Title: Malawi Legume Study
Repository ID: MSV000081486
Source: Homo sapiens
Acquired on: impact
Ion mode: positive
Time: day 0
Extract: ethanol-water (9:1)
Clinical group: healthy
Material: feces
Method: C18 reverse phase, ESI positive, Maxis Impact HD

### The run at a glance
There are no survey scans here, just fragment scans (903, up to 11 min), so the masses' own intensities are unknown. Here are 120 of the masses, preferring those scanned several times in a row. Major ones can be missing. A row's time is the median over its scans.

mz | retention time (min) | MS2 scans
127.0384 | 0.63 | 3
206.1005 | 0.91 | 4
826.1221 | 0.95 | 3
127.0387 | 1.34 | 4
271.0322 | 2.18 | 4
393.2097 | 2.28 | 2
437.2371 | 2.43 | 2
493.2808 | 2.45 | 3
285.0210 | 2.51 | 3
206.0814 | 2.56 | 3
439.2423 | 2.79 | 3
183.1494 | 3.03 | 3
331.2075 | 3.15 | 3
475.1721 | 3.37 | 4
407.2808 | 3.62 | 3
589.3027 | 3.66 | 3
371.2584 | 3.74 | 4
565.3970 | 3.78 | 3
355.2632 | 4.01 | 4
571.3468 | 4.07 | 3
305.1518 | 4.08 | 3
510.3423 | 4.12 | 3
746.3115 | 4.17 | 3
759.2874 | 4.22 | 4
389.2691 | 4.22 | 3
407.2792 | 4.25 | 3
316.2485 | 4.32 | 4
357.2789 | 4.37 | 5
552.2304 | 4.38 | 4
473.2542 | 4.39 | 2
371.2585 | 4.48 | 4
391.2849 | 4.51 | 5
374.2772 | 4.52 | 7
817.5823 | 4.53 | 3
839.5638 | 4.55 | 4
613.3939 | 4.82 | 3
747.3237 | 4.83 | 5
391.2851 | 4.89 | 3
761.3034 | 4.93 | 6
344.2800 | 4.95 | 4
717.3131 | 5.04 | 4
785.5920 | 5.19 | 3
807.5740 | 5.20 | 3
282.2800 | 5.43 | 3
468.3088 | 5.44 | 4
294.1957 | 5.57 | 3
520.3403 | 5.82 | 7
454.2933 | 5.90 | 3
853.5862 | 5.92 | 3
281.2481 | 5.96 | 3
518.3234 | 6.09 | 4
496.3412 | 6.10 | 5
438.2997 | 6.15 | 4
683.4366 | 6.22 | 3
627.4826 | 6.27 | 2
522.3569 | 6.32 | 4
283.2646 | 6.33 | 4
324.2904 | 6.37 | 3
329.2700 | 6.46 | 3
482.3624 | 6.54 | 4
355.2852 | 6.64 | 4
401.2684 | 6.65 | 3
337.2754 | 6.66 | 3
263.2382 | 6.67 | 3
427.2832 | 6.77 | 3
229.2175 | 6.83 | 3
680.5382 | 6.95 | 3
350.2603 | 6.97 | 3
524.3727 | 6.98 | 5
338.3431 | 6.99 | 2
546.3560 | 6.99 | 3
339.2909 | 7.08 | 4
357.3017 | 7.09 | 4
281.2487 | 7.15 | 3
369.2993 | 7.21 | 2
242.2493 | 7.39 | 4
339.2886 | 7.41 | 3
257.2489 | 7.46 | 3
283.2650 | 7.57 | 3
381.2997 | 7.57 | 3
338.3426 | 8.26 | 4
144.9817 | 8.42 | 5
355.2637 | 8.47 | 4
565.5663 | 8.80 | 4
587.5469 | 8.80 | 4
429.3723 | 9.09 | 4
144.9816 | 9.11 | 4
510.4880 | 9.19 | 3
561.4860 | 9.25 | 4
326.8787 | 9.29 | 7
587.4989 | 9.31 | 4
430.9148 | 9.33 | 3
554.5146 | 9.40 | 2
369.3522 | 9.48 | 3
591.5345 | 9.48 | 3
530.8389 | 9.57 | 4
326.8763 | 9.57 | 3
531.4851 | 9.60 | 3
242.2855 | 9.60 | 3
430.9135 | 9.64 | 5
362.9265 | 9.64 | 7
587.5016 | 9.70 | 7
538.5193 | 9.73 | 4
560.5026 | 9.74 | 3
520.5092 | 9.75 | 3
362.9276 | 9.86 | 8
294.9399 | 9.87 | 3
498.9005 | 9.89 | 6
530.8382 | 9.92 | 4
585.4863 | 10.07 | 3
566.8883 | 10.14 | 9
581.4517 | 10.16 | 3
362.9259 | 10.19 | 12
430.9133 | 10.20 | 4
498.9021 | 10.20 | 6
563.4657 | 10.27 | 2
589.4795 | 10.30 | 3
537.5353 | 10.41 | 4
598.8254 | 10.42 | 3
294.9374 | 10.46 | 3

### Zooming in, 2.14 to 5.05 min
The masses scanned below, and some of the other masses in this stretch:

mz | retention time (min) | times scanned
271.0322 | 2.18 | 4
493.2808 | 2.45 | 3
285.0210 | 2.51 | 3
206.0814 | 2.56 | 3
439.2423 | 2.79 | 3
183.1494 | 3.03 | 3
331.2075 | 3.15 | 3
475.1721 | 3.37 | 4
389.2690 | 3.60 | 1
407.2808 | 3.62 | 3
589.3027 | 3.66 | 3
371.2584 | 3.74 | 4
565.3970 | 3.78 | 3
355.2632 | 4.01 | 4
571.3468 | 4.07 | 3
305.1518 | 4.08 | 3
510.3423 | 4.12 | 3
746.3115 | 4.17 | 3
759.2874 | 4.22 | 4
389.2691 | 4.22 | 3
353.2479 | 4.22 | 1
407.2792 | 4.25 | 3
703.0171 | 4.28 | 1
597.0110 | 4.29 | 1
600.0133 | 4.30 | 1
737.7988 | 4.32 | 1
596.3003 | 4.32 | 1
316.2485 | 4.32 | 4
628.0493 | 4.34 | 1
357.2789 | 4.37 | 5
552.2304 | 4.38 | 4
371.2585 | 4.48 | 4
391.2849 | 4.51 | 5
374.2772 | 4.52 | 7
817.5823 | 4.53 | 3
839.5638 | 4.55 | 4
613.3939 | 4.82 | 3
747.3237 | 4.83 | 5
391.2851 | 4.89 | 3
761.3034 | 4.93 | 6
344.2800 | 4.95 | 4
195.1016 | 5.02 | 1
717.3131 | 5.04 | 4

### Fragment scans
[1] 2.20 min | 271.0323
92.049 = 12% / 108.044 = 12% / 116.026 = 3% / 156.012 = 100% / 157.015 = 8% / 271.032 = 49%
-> sulfamethizole, C9H10N4O2S2, [M+H]+, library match (level 2). SMILES c1(N)ccc(S(=O)(=O)Nc2nnc(C)s2)cc1. Belongs to Benzenoids > Benzene and substituted derivatives.
Fragment ions: 271.032 = C9H11N4O2S2+ precursor; 156.012 = C6H6NO2S+; 108.044 = C6H6NO+; 92.049 = C6H6N+

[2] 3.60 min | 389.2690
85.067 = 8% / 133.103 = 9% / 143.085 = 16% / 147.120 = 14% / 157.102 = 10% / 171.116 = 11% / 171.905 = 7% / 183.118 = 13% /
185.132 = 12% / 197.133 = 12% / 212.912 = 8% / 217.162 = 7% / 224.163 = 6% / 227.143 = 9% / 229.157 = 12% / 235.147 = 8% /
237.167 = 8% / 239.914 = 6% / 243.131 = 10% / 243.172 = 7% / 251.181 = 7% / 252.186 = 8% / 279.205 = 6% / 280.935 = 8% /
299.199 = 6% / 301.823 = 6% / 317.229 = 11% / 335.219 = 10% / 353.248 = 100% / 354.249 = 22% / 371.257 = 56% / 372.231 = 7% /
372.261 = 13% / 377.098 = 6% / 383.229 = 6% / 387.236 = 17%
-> Ion formula C24H37O4+; adduct and structure open. Confidence 1.00. Class: Steroids and steroid derivatives.
Fragment ions: 371.257 = C24H35O3+ (H2O lost); 353.248 = C24H33O2+ (2 H2O lost); 317.229 = C24H29+; 299.199 = C20H27O2+ (C4H10O2 lost); 227.143 = C16H19O+; 197.133 = C15H17+; 185.132 = C14H17+; 183.118 = C14H15+; 171.116 = C13H15+; 157.102 = C12H13+; 143.085 = C11H11+

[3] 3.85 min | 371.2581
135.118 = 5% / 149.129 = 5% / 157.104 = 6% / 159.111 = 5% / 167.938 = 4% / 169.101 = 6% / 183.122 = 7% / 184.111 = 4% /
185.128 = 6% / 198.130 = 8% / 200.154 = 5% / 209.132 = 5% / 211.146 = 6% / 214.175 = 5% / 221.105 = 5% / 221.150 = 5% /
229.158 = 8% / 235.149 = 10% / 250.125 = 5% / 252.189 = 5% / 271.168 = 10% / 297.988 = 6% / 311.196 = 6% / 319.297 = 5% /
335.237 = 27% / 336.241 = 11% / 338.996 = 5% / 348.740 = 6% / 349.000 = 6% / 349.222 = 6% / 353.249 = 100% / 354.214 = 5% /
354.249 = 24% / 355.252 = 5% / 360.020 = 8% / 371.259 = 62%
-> Ion formula C24H35O3+; adduct and structure open. Confidence 0.92.
Fragment ions: 371.259 = C24H35O3+ precursor; 353.249 = C24H33O2+ (H2O lost); 335.237 = C24H31O+ (2 H2O lost); 271.168 = C18H23O2+; 229.158 = C16H21O+; 209.132 = C16H17+; 169.101 = C13H13+; 135.118 = C10H15+

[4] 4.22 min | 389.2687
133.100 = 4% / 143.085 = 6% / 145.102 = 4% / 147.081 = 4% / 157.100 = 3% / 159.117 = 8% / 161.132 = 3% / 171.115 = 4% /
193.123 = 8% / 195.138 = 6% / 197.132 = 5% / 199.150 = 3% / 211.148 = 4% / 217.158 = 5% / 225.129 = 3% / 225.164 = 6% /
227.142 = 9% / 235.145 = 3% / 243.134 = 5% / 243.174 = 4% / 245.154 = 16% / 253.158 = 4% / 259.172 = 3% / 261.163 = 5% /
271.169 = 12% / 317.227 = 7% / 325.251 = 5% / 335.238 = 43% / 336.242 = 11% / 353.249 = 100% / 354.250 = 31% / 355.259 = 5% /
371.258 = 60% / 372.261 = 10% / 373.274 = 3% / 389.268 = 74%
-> Ion formula C24H37O4+; adduct and structure open. Confidence 1.00. Class: Steroids and steroid derivatives.
Fragment ions: 389.268 = C24H37O4+ precursor; 371.258 = C24H35O3+ (H2O lost); 353.249 = C24H33O2+ (2 H2O lost); 335.238 = C24H31O+ (3 H2O lost); 325.251 = C23H33O+ (CH2O2 + H2O lost); 317.227 = C24H29+; 271.169 = C18H23O2+; 245.154 = C16H21O2+; 243.174 = C17H23O+; 227.142 = C16H19O+; 225.164 = C17H21+; 217.158 = C15H21O+; 211.148 = C16H19+; 197.132 = C15H17+; 195.138 = C12H19O2+; 193.123 = C12H17O2+; 159.117 = C12H15+; 147.081 = C10H11O+; 143.085 = C11H11+; 133.100 = C10H13+

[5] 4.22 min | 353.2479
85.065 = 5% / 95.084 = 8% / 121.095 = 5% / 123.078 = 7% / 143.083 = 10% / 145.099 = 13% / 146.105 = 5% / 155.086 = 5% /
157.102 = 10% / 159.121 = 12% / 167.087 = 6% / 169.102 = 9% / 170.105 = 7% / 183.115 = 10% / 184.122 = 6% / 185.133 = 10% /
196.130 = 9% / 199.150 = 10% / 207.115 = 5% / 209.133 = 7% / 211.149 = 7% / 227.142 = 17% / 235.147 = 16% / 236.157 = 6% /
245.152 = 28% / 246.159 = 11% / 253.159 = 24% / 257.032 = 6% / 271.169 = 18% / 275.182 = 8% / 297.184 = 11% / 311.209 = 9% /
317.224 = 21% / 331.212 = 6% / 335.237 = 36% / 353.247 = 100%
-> Ion formula C24H33O2+; adduct and structure open. Confidence 0.99. Class: Steroids and steroid derivatives. May be an in-source fragment.
Fragment ions: 353.247 = C24H33O2+ precursor; 335.237 = C24H31O+ (H2O lost); 317.224 = C24H29+ (2 H2O lost); 297.184 = C20H25O2+ (C4H8 lost); 271.169 = C18H23O2+ (C6H10 lost); 253.159 = C18H21O+; 236.157 = C18H20+•; 235.147 = C18H19+; 227.142 = C16H19O+; 211.149 = C16H19+; 209.133 = C16H17+; 199.150 = C15H19+; 185.133 = C14H17+; 169.102 = C13H13+; 167.087 = C13H11+; 157.102 = C12H13+; 155.086 = C12H11+; 85.065 = C5H9O+

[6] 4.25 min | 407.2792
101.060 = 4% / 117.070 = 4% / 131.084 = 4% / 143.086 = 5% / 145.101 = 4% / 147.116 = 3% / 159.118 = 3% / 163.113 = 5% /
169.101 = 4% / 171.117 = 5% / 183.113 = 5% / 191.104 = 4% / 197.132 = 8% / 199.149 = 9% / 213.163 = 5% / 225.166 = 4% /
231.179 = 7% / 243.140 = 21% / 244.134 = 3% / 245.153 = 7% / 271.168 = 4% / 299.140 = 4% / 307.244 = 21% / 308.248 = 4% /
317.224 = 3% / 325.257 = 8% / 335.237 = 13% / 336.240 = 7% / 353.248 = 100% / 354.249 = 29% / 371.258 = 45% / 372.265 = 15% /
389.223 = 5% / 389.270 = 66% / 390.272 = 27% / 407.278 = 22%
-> Formula C24H38O5, ion [M+H]+. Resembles 3-alpha-7-beta-12-keto (CC(CCC(=O)O)C1CCC2C3C(O)CC4CC(O)CCC4(C)C3CC(=O)C12C) but not peak for peak; possibly an isomer. The isomer 7-Ketodeoxycholic acid (CC(CCC(=O)O)C1CCC2C3C(=O)CC4CC(O)CCC4(C)C3CC(O)C12C) fits about as well. (Lipids and lipid-like molecules > Steroids and steroid derivatives).
Fragment ions: 407.278 = C24H39O5+ precursor; 389.270 = C24H37O4+ (H2O lost); 371.258 = C24H35O3+ (2 H2O lost); 353.248 = C24H33O2+ (3 H2O lost); 335.237 = C24H31O+; 307.244 = C23H31+; 245.153 = C16H21O2+; 213.163 = C16H21+; 199.149 = C15H19+; 197.132 = C15H17+; 171.117 = C13H15+; 169.101 = C13H13+; 159.118 = C12H15+; 147.116 = C11H15+; 145.101 = C11H13+; 143.086 = C11H11+

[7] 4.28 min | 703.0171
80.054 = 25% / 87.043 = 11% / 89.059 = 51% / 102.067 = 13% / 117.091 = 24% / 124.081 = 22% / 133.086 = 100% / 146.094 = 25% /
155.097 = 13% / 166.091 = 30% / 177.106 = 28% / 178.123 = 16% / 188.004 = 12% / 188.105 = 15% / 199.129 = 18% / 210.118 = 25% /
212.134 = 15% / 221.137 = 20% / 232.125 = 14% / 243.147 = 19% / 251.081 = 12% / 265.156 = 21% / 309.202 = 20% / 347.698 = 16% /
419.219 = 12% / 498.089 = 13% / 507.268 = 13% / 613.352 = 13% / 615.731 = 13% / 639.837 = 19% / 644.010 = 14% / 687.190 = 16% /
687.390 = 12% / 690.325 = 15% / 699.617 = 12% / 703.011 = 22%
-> Small ions: 89.059 C4H9O2+, 87.043 C4H7O2+. Commonly read as 89.059 (polyethylene glycol unit), though other structures fit.

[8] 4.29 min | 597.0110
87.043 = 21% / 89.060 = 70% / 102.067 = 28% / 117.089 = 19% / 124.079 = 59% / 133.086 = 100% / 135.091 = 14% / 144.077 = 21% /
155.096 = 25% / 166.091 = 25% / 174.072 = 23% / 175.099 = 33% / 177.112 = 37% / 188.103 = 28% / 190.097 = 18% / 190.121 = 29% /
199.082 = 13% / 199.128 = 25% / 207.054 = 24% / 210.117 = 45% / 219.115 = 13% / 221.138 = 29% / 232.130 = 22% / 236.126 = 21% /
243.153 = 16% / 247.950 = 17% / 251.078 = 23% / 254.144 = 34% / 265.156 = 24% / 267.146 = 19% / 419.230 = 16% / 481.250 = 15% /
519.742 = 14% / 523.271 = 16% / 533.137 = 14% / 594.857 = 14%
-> Small ions: 89.060 C4H9O2+, 87.043 C4H7O2+. Commonly read as 89.060 (polyethylene glycol unit), though other structures fit.

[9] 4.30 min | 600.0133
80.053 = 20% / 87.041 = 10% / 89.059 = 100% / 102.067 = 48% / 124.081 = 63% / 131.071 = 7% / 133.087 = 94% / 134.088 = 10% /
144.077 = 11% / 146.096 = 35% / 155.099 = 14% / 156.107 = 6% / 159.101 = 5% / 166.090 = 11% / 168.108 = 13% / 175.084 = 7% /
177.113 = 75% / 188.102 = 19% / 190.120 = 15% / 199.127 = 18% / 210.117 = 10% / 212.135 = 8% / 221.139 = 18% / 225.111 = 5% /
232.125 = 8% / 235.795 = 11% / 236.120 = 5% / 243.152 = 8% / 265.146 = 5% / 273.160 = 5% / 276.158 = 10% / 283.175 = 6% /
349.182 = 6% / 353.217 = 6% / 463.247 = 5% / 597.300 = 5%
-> Small ions: 133.087 C6H13O3+, 89.059 C4H9O2+. Commonly read as 133.087 (polyethylene glycol unit), 89.059 (polyethylene glycol unit), though other structures fit.

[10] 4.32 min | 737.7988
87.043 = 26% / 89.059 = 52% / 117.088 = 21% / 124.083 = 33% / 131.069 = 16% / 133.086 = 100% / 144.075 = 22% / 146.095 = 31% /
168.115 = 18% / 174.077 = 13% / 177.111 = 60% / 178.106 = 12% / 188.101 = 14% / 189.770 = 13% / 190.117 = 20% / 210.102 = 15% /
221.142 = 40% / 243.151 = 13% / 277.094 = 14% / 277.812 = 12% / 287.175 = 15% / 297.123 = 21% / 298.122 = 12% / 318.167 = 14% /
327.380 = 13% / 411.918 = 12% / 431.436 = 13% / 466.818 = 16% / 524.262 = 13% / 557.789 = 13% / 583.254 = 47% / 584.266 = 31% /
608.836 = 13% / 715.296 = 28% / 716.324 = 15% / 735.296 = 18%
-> Small ions: 89.059 C4H9O2+, 87.043 C4H7O2+. Commonly read as 89.059 (polyethylene glycol unit), though other structures fit.

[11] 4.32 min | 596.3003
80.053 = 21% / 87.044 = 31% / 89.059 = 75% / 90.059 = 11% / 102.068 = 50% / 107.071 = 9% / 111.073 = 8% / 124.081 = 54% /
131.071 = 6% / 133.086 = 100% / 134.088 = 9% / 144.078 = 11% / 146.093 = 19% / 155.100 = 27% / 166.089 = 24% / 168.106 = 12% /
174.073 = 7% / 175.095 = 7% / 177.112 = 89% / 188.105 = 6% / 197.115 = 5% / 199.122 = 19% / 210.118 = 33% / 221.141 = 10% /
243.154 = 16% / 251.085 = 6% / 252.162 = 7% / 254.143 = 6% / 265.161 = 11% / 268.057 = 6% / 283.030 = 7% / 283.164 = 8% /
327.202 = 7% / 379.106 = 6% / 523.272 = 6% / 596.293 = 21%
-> Small ions: 131.071 C6H11O3+, 107.071 C4H11O3+, 89.059 C4H9O2+, 87.044 C4H7O2+. Commonly read as 89.059 (polyethylene glycol unit), though other structures fit.

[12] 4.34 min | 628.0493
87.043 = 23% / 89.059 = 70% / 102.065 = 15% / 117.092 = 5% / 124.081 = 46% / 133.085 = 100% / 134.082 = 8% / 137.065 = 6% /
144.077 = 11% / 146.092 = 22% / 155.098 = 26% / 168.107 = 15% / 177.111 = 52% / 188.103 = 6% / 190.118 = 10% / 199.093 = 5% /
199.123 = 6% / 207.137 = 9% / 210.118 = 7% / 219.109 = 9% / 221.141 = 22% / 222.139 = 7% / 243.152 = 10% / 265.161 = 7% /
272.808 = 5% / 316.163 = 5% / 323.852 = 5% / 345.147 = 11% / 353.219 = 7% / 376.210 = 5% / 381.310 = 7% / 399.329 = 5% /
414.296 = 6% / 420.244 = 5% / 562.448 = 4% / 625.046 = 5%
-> Small ions: 102.065 C3H8N3O+, 89.059 C4H9O2+, 87.043 C4H7O2+. Commonly read as 89.059 (polyethylene glycol unit), though other structures fit.

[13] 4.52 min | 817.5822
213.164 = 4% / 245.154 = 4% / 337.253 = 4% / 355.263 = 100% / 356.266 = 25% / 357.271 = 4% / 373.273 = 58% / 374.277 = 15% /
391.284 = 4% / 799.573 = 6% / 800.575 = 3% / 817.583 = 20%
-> Tentative composition C48H81O10+. Confidence 0.72.
Fragment ions: 817.583 = C48H81O10+ precursor; 799.573 = C48H79O9+ (H2O lost); 391.284 = C24H39O4+; 373.273 = C24H37O3+; 355.263 = C24H35O2+; 337.253 = C24H33O+; 245.154 = C16H21O2+; 213.164 = C16H21+

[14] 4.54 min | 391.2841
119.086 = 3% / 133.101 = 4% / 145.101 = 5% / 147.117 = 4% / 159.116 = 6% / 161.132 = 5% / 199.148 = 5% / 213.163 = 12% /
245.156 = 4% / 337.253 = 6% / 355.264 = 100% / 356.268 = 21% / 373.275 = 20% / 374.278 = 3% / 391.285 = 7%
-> [M+H-H2O]+ of cholic acid (C24H40O5); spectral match. CC(CCC(=O)O)C1CCC2C3C(O)CC4CC(O)CCC4(C)C3CC(O)C12C Could also be CC(CCC(=O)O)C1CCC2(O)C3C(O)CC4CC(O)CCC4(C)C3CCC12C. Class: Lipids and lipid-like molecules > Steroids and steroid derivatives.
Fragment ions: 391.285 = C24H39O4+ precursor; 373.275 = C24H37O3+ (H2O lost); 355.264 = C24H35O2+ (2 H2O lost); 337.253 = C24H33O+ (3 H2O lost); 213.163 = C16H21+; 199.148 = C15H19+; 161.132 = C12H17+; 159.116 = C12H15+; 147.117 = C11H15+; 145.101 = C11H13+; 133.101 = C10H13+; 119.086 = C9H11+

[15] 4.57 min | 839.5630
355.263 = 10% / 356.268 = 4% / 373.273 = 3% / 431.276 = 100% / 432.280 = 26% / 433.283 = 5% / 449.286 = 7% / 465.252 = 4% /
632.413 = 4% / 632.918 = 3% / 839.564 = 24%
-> Elutes with scan 14, and together they fit one molecule, C24H40O5, as [M+H-H2O]+ there and [2M+Na]+ here. The ion is then C48H80NaO10+.

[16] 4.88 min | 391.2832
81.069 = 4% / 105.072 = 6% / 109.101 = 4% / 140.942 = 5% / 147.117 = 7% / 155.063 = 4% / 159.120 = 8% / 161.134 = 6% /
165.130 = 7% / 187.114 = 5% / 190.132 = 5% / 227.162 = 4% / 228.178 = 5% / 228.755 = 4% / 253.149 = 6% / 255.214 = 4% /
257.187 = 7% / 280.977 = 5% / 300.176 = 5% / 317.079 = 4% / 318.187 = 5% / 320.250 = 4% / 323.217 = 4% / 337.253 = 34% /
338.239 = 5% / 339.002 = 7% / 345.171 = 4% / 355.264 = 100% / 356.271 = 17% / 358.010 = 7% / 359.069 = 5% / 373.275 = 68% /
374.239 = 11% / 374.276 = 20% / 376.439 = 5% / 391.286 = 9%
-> Ion formula C24H39O4+; adduct and structure open. Confidence 0.92. Class: Steroids and steroid derivatives.
Fragment ions: 391.286 = C24H39O4+ precursor; 373.275 = C24H37O3+ (H2O lost); 356.271 = C24H36O2+•; 355.264 = C24H35O2+ (2 H2O lost); 337.253 = C24H33O+ (3 H2O lost); 161.134 = C12H17+; 147.117 = C11H15+; 109.101 = C8H13+; 81.069 = C6H9+

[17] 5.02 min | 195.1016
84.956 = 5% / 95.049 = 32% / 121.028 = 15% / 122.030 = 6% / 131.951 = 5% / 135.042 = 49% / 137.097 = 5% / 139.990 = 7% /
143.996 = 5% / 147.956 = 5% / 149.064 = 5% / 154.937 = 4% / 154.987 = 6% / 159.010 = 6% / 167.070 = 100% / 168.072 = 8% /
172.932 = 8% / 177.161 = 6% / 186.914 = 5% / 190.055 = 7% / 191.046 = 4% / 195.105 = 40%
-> Likely formula C11H14O3 ([M+H]+, ion C11H15O3+). Confidence 0.91.
Structure candidates for C11H14O3 [M+H]+, most likely first: 0.14 Butyl paraben, CCCCOC(=O)c1ccc(O)cc1; 0.04 Ethyl 4-ethoxybenzoate, CCOC(=O)c1ccc(OCC)cc1; 0.82 something else
Fragment ions: 167.070 = C9H11O3+ (C2H4 lost); 137.097 = C9H13O+ (C2H2O2 lost); 121.028 = C7H5O2+ (C4H10O lost); 95.049 = C6H7O+

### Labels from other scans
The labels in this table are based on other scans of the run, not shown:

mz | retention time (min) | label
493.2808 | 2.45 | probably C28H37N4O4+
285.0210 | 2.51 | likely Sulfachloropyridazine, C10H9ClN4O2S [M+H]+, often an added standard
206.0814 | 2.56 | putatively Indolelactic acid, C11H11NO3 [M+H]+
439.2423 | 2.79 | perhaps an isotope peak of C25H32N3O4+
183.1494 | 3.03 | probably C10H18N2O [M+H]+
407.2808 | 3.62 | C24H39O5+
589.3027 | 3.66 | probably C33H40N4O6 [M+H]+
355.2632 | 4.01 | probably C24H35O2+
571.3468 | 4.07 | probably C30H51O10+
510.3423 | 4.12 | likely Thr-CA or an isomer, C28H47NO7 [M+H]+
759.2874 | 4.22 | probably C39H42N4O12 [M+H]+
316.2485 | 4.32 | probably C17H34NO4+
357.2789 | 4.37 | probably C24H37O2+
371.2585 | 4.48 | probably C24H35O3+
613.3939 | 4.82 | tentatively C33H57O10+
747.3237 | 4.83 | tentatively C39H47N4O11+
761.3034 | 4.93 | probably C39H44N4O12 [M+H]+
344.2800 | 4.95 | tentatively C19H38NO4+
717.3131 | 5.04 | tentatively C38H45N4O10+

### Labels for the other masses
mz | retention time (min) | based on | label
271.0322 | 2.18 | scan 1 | putatively sulfamethizole, C9H10N4O2S2 [M+H]+, often an added standard
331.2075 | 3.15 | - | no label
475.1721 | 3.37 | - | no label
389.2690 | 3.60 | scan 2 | C24H37O4+
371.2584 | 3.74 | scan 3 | C24H35O3+
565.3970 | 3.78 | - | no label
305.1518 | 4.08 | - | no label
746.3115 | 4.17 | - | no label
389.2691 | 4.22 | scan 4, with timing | probably [M+H-H2O]+ of the molecule that gives 407.2792 (tentatively 3-alpha-7-beta-12-keto or an isomer)
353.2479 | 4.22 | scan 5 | C24H33O2+
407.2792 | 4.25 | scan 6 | tentatively 3-alpha-7-beta-12-keto or an isomer, C24H38O5 [M+H]+
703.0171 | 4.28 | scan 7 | no label
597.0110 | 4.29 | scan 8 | no label
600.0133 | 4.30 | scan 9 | no label
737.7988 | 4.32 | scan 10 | no label
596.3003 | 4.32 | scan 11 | no label
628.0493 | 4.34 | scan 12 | no label
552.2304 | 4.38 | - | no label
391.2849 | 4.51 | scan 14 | putatively cholic acid or an isomer, C24H40O5 [M+H-H2O]+
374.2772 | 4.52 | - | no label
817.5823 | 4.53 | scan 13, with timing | probably [2M+H]+ of the molecule that gives 391.2849 (putatively cholic acid or an isomer)
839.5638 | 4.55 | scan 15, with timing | probably [2M+Na]+ of the molecule that gives 391.2849 (putatively cholic acid or an isomer)
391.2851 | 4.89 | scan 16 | C24H39O4+
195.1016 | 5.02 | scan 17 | probably C11H14O3 [M+H]+

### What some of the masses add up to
- At 4.25 min, 2 masses probably come from one molecule, tentatively 3-alpha-7-beta-12-keto or an isomer (C24H38O5): 407.2792 [M+H]+ and 389.2691 [M+H-H2O]+.
- At 4.51 min, 3 masses probably come from one molecule, putatively cholic acid or an isomer (C24H40O5): 391.2849 [M+H-H2O]+, 817.5823 [2M+H]+ and 839.5638 [2M+Na]+.